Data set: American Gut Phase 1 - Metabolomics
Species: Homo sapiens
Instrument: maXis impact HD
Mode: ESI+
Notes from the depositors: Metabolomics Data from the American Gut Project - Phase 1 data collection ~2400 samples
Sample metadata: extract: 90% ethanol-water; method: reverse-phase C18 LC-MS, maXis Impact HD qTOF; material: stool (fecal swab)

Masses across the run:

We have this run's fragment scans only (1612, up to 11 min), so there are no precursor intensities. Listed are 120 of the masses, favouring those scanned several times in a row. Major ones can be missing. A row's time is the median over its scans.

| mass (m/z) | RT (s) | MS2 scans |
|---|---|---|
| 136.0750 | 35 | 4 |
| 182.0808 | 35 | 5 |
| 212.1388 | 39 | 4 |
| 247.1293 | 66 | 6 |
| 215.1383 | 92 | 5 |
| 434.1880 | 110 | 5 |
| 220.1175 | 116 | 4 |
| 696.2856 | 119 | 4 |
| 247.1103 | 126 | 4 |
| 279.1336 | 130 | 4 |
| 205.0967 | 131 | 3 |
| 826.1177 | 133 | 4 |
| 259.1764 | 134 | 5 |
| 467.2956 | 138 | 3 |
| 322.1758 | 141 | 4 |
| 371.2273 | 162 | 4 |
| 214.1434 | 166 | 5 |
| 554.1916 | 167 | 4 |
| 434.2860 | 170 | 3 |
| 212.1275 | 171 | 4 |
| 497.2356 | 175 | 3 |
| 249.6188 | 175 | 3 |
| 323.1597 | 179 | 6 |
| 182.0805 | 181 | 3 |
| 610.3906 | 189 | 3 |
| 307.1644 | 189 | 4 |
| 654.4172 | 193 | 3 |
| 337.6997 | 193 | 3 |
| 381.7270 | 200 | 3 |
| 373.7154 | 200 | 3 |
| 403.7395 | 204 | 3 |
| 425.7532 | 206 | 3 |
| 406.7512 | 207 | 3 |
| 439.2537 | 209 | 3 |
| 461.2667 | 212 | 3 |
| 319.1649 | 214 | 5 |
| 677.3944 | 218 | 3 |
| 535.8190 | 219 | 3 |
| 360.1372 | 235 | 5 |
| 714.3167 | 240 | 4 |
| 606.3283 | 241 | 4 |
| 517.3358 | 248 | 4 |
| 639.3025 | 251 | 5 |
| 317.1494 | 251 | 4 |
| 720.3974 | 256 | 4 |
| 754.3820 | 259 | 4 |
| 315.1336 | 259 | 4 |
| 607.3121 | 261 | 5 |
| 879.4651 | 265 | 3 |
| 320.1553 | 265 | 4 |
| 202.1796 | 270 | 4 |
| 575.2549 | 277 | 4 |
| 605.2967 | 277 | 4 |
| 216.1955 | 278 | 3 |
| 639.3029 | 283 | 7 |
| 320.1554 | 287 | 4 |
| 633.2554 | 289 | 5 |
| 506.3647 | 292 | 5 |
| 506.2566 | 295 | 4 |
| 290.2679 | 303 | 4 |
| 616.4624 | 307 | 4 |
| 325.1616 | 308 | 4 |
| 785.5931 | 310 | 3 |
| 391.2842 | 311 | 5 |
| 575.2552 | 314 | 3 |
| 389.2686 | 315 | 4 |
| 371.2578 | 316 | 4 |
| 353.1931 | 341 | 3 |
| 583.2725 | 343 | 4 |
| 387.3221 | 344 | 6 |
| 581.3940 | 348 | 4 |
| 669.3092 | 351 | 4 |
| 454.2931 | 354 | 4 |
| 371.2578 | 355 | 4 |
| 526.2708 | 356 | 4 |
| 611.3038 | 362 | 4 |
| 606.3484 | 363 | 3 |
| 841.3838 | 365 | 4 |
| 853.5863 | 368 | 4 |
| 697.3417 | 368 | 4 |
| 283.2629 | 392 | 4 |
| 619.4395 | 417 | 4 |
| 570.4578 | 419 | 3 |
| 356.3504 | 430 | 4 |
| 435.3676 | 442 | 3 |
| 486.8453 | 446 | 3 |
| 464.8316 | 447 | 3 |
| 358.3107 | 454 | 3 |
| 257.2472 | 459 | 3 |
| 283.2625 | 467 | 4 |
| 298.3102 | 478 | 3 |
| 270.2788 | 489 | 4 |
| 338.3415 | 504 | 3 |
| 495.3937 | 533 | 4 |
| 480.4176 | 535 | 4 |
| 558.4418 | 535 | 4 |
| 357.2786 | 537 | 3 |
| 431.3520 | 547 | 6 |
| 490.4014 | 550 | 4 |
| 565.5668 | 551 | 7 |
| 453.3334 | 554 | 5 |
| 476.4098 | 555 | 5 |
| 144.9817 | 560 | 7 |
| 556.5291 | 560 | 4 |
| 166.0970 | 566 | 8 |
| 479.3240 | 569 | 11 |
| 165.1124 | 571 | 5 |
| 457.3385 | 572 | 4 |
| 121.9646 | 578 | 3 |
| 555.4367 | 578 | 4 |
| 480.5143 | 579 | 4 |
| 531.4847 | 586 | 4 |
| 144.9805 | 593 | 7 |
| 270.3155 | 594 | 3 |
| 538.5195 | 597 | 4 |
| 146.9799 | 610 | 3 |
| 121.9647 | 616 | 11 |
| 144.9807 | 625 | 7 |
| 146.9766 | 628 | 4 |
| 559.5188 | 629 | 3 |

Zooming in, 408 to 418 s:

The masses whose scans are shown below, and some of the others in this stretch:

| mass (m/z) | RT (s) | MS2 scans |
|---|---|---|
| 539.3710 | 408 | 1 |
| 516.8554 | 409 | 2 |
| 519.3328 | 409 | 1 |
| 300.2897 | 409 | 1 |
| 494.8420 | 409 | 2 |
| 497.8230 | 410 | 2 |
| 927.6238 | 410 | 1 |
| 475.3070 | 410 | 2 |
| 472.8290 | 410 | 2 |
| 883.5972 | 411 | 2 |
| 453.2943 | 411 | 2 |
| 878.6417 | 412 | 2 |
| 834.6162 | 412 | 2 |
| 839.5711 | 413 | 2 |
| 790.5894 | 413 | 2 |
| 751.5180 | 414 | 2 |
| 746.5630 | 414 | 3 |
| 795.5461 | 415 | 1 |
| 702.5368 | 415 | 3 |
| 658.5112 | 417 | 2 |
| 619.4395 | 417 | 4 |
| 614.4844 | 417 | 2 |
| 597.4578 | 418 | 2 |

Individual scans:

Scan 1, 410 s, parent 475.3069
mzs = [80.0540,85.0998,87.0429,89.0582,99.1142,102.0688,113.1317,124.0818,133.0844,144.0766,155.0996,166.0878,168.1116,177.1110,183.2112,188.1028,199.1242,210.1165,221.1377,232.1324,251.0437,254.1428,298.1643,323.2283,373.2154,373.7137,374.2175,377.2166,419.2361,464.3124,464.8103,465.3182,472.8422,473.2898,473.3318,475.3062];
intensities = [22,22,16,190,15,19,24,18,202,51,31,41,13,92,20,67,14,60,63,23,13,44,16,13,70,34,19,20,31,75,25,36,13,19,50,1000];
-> Ion formula probably C28H43O6+. This scan alone may not settle the call.

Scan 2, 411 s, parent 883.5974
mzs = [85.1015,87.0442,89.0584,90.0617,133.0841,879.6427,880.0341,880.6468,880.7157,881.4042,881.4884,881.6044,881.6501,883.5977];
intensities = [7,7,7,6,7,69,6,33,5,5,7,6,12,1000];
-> Ion formula probably C43H88NaO16+. Another ion of the same compound would help confirm this.

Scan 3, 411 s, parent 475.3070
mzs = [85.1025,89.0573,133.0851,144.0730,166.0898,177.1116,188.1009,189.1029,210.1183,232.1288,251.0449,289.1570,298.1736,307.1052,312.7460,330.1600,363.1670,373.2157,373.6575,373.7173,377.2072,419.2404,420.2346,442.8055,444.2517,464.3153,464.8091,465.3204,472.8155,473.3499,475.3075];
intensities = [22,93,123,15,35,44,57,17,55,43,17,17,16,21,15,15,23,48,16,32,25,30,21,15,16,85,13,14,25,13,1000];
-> Ion formula probably C28H43O6+. This scan alone may not settle the call.

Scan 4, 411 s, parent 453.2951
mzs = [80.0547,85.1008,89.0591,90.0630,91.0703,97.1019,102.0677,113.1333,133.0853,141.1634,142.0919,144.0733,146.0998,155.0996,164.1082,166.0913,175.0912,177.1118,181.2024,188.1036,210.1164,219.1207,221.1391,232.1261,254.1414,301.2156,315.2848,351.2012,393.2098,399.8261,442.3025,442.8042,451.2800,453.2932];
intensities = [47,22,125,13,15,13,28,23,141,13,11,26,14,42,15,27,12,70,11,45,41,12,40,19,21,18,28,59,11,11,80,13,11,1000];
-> Small ions: 141.1634 C10H21+, 97.1019 C7H13+, 89.0591 C4H9O2+, 85.1008 C6H13+. Commonly read as 89.0591 (polyethylene glycol unit), though other structures fit. Formula: undetermined. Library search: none.

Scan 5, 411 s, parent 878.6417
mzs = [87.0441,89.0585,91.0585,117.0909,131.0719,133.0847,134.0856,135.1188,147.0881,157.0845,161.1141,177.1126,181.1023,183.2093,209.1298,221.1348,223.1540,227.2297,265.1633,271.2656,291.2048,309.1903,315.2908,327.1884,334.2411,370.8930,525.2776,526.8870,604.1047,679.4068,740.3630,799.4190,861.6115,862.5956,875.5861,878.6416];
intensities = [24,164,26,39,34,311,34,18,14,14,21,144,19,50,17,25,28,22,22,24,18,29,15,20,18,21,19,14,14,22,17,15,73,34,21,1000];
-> Losses from the precursor: NH3 to 861.6115. Ion C43H92NO16+, likely [M+NH4]+ of C43H88O16; structure open. Estimated probability 0.73.
Structure candidates for C43H88O16 [M+NH4]+, most likely first: CCCCCCCCCCCCCOCCOCCOCCOCCOCCOCCOCCOCCOCCOCCOCCOCCOCCOCCOCCO (38%); CC(C)CCCCCCCCCCOCCOCCOCCOCCOCCOCCOCCOCCOCCOCCOCCOCCOCCOCCOCCO (4%); not listed (58%)

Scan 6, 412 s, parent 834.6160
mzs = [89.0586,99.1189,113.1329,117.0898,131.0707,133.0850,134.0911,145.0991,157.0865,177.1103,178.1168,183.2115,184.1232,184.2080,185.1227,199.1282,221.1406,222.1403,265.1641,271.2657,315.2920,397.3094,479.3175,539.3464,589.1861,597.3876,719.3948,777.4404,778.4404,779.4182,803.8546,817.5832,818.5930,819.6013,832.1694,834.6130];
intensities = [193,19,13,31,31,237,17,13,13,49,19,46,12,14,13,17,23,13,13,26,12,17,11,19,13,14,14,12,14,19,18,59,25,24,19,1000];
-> Ion formula probably C41H88NO15+. Estimated probability 0.68.
Structure candidates for C41H84O15 [M+NH4]+, most likely first: CCCCCCCCCCCCCOCCOCCOCCOCCOCCOCCOCCOCCOCCOCCOCCOCCOCCOCCO (32%); CC(C)CCCCCCCCCCOCCOCCOCCOCCOCCOCCOCCOCCOCCOCCOCCOCCOCCOCCO (5%); not listed (63%)

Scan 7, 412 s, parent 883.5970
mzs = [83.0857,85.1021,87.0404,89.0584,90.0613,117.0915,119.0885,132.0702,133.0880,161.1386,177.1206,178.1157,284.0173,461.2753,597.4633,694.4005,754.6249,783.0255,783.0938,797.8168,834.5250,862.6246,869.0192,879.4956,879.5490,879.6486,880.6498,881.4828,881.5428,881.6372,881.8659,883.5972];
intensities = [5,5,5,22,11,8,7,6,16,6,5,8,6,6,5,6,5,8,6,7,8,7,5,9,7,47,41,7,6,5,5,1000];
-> Elutes with scan 5, and together they fit one molecule, C43H88O16, as [M+NH4]+ there and [M+Na]+ here. The ion is then C43H88NaO16+.

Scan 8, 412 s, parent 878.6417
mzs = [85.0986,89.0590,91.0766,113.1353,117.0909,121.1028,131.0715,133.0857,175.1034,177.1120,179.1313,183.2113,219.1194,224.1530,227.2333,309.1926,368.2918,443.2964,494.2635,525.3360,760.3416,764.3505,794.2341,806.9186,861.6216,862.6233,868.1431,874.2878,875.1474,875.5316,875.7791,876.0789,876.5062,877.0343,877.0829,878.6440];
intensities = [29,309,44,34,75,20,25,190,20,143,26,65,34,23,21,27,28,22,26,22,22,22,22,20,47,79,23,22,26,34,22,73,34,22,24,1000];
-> Ion formula probably C43H92NO16+. Estimated probability 0.65.
Structure candidates for C43H88O16 [M+NH4]+, most likely first: CCCCCCCCCCCCCOCCOCCOCCOCCOCCOCCOCCOCCOCCOCCOCCOCCOCCOCCOCCO (21%); not listed (79%)

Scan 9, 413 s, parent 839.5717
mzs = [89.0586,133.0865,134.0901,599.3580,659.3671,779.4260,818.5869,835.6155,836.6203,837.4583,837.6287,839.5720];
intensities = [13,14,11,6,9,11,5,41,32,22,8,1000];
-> Ion formula probably C41H84NaO15+. Another ion of the same compound would help confirm this.

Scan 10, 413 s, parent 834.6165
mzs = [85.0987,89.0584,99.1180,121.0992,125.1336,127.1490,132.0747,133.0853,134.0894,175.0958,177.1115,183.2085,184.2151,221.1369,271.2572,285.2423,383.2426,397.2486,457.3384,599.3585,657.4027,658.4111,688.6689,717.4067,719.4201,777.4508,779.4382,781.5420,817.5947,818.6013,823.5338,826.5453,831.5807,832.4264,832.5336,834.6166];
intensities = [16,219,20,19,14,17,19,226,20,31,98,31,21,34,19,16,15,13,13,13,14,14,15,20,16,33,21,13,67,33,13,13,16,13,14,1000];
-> Ion C41H88NO15+, likely [M+NH4]+ of C41H84O15; structure open. This scan alone may not settle the call. Estimated probability 0.70.
Structure candidates for C41H84O15 [M+NH4]+, most likely first: CCCCCCCCCCCCCOCCOCCOCCOCCOCCOCCOCCOCCOCCOCCOCCOCCOCCOCCO (30%); not listed (70%)

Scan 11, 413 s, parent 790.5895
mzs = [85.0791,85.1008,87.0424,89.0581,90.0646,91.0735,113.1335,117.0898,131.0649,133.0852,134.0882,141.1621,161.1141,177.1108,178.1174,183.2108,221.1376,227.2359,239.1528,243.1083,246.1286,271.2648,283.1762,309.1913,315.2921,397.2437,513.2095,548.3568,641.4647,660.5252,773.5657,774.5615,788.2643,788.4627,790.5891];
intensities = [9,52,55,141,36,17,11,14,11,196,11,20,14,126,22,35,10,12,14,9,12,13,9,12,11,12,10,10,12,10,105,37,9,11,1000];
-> Ion formula C39H84NO14+; adduct and structure open. This scan alone may not settle the call.

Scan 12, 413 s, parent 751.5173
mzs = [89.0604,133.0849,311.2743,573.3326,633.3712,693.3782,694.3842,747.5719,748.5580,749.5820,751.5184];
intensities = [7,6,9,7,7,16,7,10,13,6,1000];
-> Ion formula C37H76NaO13+; adduct and structure open. Another ion of the same compound would help confirm this.

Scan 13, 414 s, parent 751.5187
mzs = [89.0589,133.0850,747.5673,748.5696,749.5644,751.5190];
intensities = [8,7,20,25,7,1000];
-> Ion formula C37H76NaO13+; adduct and structure open. Another ion of the same compound would help confirm this.

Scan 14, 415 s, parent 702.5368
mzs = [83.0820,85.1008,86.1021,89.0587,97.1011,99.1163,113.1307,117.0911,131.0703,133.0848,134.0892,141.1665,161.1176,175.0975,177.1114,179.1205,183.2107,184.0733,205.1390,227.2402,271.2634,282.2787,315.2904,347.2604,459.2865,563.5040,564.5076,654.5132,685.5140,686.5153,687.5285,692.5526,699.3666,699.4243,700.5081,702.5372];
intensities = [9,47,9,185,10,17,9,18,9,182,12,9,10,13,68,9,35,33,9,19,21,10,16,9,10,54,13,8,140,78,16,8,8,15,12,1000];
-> [M+NH4]+ of C35H72O12; a weak lead is CCCCCCCCCCCCCOCCOCCOCCOCCOCCOCCOCCOCCOCCOCCOCCO or something close to it. Estimated probability 0.51.
Structure candidates for C35H72O12 [M+NH4]+, most likely first: CCCCCCCCCCCCCOCCOCCOCCOCCOCCOCCOCCOCCOCCOCCOCCO (41%); CC(C)CCCCCCCCCCOCCOCCOCCOCCOCCOCCOCCOCCOCCOCCOCCO (7%); not listed (52%)

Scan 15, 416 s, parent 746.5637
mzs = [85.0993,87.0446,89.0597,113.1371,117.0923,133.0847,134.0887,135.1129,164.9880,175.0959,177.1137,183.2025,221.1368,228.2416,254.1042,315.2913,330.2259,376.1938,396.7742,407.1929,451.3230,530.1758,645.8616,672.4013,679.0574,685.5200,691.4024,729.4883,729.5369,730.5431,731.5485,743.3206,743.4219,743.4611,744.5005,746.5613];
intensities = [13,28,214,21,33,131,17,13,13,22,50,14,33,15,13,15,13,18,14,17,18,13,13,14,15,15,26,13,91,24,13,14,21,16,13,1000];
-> Losses from the precursor: NH3 to 729.5369. Ion formula probably C37H80NO13+. Estimated probability 0.75.

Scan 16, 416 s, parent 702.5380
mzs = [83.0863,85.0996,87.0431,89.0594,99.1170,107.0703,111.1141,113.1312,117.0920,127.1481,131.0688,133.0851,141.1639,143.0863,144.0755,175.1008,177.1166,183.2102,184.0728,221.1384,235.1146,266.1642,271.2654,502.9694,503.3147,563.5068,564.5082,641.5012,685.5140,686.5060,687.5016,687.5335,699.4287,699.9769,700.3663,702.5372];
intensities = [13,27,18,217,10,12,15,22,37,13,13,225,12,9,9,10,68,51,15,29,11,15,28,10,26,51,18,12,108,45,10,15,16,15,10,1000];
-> Ion formula probably C35H76NO12+. This scan alone may not settle the call. Estimated probability 0.72.

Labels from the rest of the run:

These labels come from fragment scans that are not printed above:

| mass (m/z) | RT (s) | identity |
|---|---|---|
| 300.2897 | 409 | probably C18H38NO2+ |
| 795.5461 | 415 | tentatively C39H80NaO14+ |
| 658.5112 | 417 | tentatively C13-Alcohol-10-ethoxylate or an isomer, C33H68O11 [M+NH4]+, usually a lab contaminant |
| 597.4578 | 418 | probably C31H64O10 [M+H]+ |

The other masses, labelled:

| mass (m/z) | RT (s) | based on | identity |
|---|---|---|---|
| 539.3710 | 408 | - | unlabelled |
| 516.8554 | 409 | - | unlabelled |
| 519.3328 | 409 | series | likely an ethoxylated polymer, in a series 44.026 Da apart in neutral mass |
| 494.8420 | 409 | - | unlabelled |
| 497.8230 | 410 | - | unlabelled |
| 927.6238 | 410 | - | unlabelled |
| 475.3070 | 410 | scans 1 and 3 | tentatively C28H43O6+ |
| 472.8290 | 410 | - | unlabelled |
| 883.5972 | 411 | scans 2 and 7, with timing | probably [M+Na]+ of the molecule that gives 878.6417 (C43H88O16), in a PEG-type series, so probably a contaminant |
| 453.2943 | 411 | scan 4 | unlabelled |
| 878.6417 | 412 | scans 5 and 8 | probably C43H88O16 [M+NH4]+, in a PEG-type series, so probably a contaminant |
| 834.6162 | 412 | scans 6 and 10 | probably C41H84O15 [M+NH4]+, in a PEG-type series, so probably a contaminant |
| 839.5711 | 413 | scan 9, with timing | probably [M+Na]+ of the molecule that gives 834.6162 (C41H84O15), in a PEG-type series, so probably a contaminant |
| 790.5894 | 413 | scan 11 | probably C39H84NO14+, in a PEG-type series, so probably a contaminant |
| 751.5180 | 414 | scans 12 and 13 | probably C37H76NaO13+ |
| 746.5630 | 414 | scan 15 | tentatively C37H80NO13+, in a PEG-type series, so probably a contaminant |
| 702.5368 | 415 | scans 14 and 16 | tentatively CCCCCCCCCCCCCOCCOCCOCCOCCOCCOCCOCCOCCOCCOCCOCCO or an isomer, C35H72O12 [M+NH4]+, usually a lab contaminant |
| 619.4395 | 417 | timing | probably [M+Na]+ of the molecule that gives 597.4578 (C31H64O10) |
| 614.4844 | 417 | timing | probably [M+NH4]+ of the molecule that gives 597.4578 (C31H64O10) |

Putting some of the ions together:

- At 412 s, 2 masses probably come from one molecule, C43H88O16, in a PEG-type series, so probably a contaminant: 878.6417 [M+NH4]+ and 883.5972 [M+Na]+.
- At 412 s, 2 masses probably come from one molecule, C41H84O15, in a PEG-type series, so probably a contaminant: 834.6162 [M+NH4]+ and 839.5711 [M+Na]+.
- At 418 s, 3 masses probably come from one molecule, C31H64O10: 597.4578 [M+H]+, 619.4395 [M+Na]+ and 614.4844 [M+NH4]+.